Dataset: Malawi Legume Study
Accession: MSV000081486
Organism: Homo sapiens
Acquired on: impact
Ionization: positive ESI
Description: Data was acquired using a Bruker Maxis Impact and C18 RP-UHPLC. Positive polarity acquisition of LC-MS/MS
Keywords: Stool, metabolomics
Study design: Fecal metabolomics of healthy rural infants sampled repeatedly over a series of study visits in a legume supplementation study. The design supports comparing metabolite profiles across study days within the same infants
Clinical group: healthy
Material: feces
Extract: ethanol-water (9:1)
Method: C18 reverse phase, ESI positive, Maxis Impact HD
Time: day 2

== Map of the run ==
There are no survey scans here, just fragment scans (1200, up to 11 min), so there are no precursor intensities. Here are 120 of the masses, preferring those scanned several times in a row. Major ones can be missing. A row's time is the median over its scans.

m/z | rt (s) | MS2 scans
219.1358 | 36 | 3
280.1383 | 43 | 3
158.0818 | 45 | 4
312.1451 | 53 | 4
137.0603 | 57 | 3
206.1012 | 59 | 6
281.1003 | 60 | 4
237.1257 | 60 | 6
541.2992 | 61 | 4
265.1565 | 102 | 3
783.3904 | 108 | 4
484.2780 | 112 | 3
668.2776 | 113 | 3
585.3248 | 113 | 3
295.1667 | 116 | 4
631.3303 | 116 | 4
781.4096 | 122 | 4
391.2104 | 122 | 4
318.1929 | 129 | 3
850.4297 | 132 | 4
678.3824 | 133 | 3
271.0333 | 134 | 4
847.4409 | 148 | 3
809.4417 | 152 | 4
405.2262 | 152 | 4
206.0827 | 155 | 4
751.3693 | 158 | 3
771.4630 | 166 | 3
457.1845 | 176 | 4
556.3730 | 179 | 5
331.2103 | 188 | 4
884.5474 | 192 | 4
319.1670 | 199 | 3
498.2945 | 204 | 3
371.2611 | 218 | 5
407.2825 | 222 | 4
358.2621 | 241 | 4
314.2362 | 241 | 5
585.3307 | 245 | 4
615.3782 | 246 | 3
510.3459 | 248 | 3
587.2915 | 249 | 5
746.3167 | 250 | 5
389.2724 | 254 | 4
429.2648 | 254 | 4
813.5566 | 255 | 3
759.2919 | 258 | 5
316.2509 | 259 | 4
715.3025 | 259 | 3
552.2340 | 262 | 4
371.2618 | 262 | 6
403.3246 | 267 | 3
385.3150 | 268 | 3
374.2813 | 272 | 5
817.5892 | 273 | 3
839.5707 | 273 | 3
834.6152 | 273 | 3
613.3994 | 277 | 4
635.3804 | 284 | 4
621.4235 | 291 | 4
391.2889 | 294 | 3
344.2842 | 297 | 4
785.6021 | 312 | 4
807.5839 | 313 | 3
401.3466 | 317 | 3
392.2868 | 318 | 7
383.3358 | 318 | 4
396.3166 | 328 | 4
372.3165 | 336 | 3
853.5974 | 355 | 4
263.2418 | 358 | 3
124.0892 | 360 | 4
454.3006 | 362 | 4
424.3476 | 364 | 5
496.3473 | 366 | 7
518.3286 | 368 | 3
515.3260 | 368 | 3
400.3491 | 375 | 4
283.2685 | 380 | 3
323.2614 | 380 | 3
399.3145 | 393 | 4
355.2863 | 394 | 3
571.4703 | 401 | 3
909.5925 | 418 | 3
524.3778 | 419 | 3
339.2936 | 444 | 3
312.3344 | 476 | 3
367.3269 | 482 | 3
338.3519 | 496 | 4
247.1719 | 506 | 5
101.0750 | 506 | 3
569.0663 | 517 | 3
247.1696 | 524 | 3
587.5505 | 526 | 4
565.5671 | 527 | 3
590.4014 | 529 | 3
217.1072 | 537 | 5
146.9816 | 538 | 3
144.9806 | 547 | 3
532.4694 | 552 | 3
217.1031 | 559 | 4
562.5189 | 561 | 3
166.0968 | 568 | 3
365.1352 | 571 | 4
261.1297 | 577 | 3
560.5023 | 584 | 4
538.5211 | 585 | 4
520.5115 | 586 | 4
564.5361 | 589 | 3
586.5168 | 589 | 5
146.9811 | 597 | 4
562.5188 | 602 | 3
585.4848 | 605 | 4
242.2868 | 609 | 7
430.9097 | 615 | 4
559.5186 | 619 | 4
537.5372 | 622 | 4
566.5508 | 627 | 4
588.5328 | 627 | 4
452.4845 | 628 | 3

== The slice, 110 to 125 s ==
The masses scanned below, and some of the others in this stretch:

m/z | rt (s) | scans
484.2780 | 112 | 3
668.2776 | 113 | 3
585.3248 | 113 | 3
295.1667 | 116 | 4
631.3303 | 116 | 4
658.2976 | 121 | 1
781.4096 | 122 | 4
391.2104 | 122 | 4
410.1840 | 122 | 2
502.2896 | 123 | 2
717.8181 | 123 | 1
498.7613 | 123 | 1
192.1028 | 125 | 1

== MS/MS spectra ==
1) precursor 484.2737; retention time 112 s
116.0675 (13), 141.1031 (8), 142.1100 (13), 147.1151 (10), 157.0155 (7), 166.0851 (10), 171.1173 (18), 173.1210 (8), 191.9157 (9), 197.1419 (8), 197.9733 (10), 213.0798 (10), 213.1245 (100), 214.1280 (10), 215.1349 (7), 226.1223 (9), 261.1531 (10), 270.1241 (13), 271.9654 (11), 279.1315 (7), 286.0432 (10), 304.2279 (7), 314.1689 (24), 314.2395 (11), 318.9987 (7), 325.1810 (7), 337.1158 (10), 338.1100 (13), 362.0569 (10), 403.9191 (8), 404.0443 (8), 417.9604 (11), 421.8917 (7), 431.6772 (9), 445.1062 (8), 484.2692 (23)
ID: C22H38N5O7+; most likely C22H37N5O7 as [M+H]+. No structure assigned. This scan alone may not settle the call. Confidence 0.87.

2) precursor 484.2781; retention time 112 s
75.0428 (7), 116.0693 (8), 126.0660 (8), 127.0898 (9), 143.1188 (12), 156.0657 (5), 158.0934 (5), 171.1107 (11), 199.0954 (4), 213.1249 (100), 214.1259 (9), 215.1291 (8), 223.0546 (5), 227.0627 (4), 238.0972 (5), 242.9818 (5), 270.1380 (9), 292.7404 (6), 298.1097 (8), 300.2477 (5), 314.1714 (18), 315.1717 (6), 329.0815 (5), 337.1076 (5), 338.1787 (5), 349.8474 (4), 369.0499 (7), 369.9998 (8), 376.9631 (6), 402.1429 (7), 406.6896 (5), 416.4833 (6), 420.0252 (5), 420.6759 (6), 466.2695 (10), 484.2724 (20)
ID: C22H38N5O7+; most likely C22H37N5O7 as [M+H]+. No structure assigned. This scan alone may not settle the call. Confidence 0.91.

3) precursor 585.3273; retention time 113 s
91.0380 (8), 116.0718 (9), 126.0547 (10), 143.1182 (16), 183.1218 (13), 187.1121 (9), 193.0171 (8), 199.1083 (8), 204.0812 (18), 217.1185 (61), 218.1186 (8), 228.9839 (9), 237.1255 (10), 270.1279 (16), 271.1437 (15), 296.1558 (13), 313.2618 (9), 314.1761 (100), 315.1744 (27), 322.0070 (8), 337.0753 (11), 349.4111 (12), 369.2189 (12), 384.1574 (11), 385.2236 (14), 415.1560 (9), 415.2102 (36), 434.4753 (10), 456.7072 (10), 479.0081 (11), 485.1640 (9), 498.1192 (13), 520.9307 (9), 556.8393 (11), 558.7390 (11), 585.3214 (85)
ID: C26H45N6O9+; most likely C26H44N6O9 as [M+H]+. No structure assigned. Confidence 0.90. Likely class: Polypeptides. This scan alone may not settle the call.
Candidates for C26H44N6O9 [M+H]+, with the chance of each:
  14% CC(N)C(=O)NC(C(=O)NC(C(=O)N1CCCC1C(=O)N1CCCC1C(=O)NC(C(=O)O)C(C)O)C(C)O)C(C)C (in silico)
  86% other

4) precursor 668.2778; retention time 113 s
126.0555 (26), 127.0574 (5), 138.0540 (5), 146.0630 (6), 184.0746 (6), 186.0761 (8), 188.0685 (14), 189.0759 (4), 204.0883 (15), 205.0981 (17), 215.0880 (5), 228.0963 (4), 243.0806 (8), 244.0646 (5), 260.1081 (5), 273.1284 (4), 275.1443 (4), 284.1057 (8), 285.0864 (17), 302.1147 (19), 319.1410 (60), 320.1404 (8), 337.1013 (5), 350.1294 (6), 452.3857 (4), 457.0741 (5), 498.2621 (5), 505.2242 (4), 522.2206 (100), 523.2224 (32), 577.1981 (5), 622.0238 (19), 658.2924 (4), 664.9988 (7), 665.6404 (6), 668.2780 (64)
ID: Formula candidates: C39H43NO7P+ 0.17. Neutral losses: C6H10O4 to 522.2206.

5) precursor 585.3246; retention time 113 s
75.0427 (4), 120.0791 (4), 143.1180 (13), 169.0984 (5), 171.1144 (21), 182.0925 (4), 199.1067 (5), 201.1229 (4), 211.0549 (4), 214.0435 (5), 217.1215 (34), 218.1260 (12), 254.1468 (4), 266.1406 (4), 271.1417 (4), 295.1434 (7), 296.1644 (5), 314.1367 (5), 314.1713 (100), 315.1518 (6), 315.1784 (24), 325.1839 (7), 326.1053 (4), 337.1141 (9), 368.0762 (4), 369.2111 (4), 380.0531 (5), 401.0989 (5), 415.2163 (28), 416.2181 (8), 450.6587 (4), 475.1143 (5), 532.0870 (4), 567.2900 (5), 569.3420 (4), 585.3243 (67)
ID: C26H45N6O9+; most likely C26H44N6O9 as [M+H]+. No structure assigned. Confidence 0.92. Likely class: Polypeptides.
Candidates for C26H44N6O9 [M+H]+, with the chance of each:
  15% CC(N)C(=O)NC(C(=O)NC(C(=O)N1CCCC1C(=O)N1CCCC1C(=O)NC(C(=O)O)C(C)O)C(C)O)C(C)C (in silico)
  85% other

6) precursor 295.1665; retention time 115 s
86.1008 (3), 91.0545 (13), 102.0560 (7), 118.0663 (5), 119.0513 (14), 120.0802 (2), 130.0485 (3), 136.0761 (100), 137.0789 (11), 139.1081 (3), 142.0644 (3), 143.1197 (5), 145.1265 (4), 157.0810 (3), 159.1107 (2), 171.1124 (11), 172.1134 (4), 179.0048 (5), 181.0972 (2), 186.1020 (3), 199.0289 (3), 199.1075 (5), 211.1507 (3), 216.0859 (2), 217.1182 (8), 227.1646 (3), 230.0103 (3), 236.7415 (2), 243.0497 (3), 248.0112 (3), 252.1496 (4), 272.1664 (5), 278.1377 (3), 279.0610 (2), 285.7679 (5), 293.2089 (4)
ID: Likely H-Tyr-Leu-OH, CC(C)CC(NC(=O)C(N)Cc1ccc(O)cc1)C(=O)O or a close isomer (C15H22N2O4, [M+H]+). Confidence 0.88.
Candidates for C15H22N2O4 [M+H]+, with the chance of each:
  37% H-Tyr-Leu-OH, CC(C)CC(NC(=O)C(N)Cc1ccc(O)cc1)C(=O)O
  9% H-Tyr-Ile-OH, CCC(C)C(NC(=O)C(N)Cc1ccc(O)cc1)C(=O)O
  54% other

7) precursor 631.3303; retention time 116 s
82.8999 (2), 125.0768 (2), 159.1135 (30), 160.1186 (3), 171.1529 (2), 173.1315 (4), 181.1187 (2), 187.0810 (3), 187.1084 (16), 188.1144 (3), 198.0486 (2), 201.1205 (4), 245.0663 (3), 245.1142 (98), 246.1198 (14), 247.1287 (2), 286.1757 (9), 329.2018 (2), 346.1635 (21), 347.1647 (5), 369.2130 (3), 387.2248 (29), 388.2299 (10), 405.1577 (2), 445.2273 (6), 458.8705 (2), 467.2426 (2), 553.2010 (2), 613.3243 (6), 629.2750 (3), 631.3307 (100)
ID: C27H47N6O11+; most likely C27H46N6O11 as [M+H]+. No structure assigned. Confidence 0.84. Likely class: Polypeptides.

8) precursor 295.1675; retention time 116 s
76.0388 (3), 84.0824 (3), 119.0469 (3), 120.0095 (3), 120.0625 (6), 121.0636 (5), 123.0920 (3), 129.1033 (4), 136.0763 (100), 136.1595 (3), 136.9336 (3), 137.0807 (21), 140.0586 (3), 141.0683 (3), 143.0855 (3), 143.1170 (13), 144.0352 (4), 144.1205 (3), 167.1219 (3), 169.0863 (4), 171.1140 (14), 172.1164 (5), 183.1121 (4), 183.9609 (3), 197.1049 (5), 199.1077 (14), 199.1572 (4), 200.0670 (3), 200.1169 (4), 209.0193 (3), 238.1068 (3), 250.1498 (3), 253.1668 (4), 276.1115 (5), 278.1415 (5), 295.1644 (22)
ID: Ion formula probably C15H23N2O4+. Confidence 0.56. Likely class: Carboxylic acids and derivatives.
Candidates for C15H22N2O4 [M+H]+, with the chance of each:
  16% H-Tyr-Leu-OH, CC(C)CC(NC(=O)C(N)Cc1ccc(O)cc1)C(=O)O
  84% other

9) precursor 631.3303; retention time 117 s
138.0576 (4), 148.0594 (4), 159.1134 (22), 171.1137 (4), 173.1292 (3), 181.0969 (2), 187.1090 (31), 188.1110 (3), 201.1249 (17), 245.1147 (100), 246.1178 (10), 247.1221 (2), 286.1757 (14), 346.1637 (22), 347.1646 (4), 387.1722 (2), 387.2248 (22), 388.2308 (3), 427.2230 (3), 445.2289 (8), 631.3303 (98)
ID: C27H47N6O11+; most likely C27H46N6O11 as [M+H]+. No structure assigned. Confidence 0.84. Likely class: Polypeptides.

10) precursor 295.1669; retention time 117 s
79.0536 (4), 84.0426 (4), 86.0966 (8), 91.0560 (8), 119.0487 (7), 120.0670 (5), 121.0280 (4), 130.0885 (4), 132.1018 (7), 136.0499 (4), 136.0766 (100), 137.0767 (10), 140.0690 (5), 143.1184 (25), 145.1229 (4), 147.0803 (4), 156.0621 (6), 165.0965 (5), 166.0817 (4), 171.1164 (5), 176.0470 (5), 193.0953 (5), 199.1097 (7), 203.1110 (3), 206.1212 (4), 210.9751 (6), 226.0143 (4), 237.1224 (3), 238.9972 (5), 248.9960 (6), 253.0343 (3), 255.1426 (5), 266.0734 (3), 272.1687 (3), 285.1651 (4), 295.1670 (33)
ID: [M+H]+ of C15H22N2O4; a weak lead is H-Tyr-Leu-OH, CC(C)CC(NC(=O)C(N)Cc1ccc(O)cc1)C(=O)O or something close to it. Confidence 0.61. Likely class: Carboxylic acids and derivatives.
Candidates for C15H22N2O4 [M+H]+, with the chance of each:
  13% H-Tyr-Leu-OH, CC(C)CC(NC(=O)C(N)Cc1ccc(O)cc1)C(=O)O
  5% H-Tyr-Ile-OH, CCC(C)C(NC(=O)C(N)Cc1ccc(O)cc1)C(=O)O
  3% CCCCC(NC(=O)C(N)Cc1ccc(O)cc1)C(=O)O
  79% other

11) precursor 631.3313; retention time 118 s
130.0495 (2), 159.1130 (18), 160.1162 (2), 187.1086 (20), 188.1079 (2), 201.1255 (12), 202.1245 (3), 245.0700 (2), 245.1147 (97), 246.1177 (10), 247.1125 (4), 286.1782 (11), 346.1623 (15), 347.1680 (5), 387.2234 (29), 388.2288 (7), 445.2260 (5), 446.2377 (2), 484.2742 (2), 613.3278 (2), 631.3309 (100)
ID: C27H47N6O11+; most likely C27H46N6O11 as [M+H]+. No structure assigned. Confidence 0.84. Likely class: Polypeptides.

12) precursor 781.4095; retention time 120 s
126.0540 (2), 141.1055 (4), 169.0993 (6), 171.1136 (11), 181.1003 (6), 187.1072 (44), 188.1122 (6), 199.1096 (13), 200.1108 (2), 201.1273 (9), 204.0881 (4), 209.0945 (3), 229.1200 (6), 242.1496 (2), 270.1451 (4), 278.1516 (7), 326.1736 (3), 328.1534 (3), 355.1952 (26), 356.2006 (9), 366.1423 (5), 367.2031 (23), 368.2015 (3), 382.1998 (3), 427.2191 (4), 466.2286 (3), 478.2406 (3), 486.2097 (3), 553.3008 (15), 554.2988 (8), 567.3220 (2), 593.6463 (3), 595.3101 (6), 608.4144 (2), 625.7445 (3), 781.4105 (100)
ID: Ion formula probably C35H57N8O12+. Confidence 0.59.

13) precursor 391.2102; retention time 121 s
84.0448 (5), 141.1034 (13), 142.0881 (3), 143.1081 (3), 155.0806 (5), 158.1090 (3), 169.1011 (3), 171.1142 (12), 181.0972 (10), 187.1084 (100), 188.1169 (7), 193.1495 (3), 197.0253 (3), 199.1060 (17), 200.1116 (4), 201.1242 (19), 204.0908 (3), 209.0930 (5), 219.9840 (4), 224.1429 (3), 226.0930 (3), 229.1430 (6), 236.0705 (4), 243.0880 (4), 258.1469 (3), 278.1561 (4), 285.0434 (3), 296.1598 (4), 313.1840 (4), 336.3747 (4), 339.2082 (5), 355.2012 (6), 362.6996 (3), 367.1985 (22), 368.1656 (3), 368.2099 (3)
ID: By mass alone: 141.1034 C7H13N2O+, 84.0448 C4H6NO+.

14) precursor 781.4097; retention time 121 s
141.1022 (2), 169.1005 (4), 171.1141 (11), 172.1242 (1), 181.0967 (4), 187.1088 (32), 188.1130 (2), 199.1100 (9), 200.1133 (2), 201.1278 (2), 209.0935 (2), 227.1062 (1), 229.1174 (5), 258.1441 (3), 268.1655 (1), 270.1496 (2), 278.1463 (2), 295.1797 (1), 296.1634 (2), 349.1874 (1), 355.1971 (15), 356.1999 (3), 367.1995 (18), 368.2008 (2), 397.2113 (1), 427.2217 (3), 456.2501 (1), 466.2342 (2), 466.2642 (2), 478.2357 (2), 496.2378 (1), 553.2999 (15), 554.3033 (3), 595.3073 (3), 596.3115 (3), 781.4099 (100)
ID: Ion formula probably C35H57N8O12+. Confidence 0.59.

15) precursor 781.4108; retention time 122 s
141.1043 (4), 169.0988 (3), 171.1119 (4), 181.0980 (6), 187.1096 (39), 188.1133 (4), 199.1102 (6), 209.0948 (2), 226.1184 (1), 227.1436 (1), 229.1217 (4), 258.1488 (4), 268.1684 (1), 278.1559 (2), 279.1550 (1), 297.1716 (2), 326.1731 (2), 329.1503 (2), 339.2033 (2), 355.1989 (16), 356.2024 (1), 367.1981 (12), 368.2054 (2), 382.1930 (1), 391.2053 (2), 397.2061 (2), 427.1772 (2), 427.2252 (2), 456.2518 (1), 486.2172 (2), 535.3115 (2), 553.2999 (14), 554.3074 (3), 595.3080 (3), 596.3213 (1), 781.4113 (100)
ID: Ion formula probably C35H57N8O12+. Confidence 0.59.

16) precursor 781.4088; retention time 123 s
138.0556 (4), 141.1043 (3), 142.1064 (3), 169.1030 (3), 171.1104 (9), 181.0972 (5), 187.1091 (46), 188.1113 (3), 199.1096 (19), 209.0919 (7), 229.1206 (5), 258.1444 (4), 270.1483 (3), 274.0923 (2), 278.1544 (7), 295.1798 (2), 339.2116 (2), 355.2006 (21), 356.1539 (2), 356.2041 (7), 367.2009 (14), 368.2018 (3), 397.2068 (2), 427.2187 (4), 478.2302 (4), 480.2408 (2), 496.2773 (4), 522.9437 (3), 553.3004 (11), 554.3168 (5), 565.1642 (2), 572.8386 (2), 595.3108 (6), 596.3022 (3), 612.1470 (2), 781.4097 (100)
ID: Ion formula probably C35H57N8O12+. Confidence 0.59.

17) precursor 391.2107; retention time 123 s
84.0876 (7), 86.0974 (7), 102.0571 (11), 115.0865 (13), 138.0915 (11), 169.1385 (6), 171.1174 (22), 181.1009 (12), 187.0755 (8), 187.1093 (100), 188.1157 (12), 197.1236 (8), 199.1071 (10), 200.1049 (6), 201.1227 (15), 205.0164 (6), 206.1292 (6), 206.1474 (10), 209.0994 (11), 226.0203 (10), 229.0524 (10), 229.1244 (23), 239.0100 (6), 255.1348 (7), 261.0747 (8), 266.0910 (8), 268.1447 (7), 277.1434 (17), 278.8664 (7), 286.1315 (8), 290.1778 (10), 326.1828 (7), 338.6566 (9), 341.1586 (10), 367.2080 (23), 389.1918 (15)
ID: By mass alone: 171.1174 C13H15+, 115.0865 C5H11N2O+, 86.0974 C5H12N+.

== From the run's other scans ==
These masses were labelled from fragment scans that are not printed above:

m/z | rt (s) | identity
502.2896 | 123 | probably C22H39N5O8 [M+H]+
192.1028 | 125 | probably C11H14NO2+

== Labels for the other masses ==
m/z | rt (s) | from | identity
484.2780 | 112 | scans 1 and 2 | probably C22H37N5O7 [M+H]+
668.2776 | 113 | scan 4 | no label
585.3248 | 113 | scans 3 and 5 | probably C26H44N6O9 [M+H]+
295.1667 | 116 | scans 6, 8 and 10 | likely H-Tyr-Leu-OH or an isomer, C15H22N2O4 [M+H]+
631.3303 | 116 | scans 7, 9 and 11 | probably C27H46N6O11 [M+H]+
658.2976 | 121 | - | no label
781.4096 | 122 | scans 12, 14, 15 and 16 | tentatively C35H57N8O12+
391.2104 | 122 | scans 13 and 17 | no label
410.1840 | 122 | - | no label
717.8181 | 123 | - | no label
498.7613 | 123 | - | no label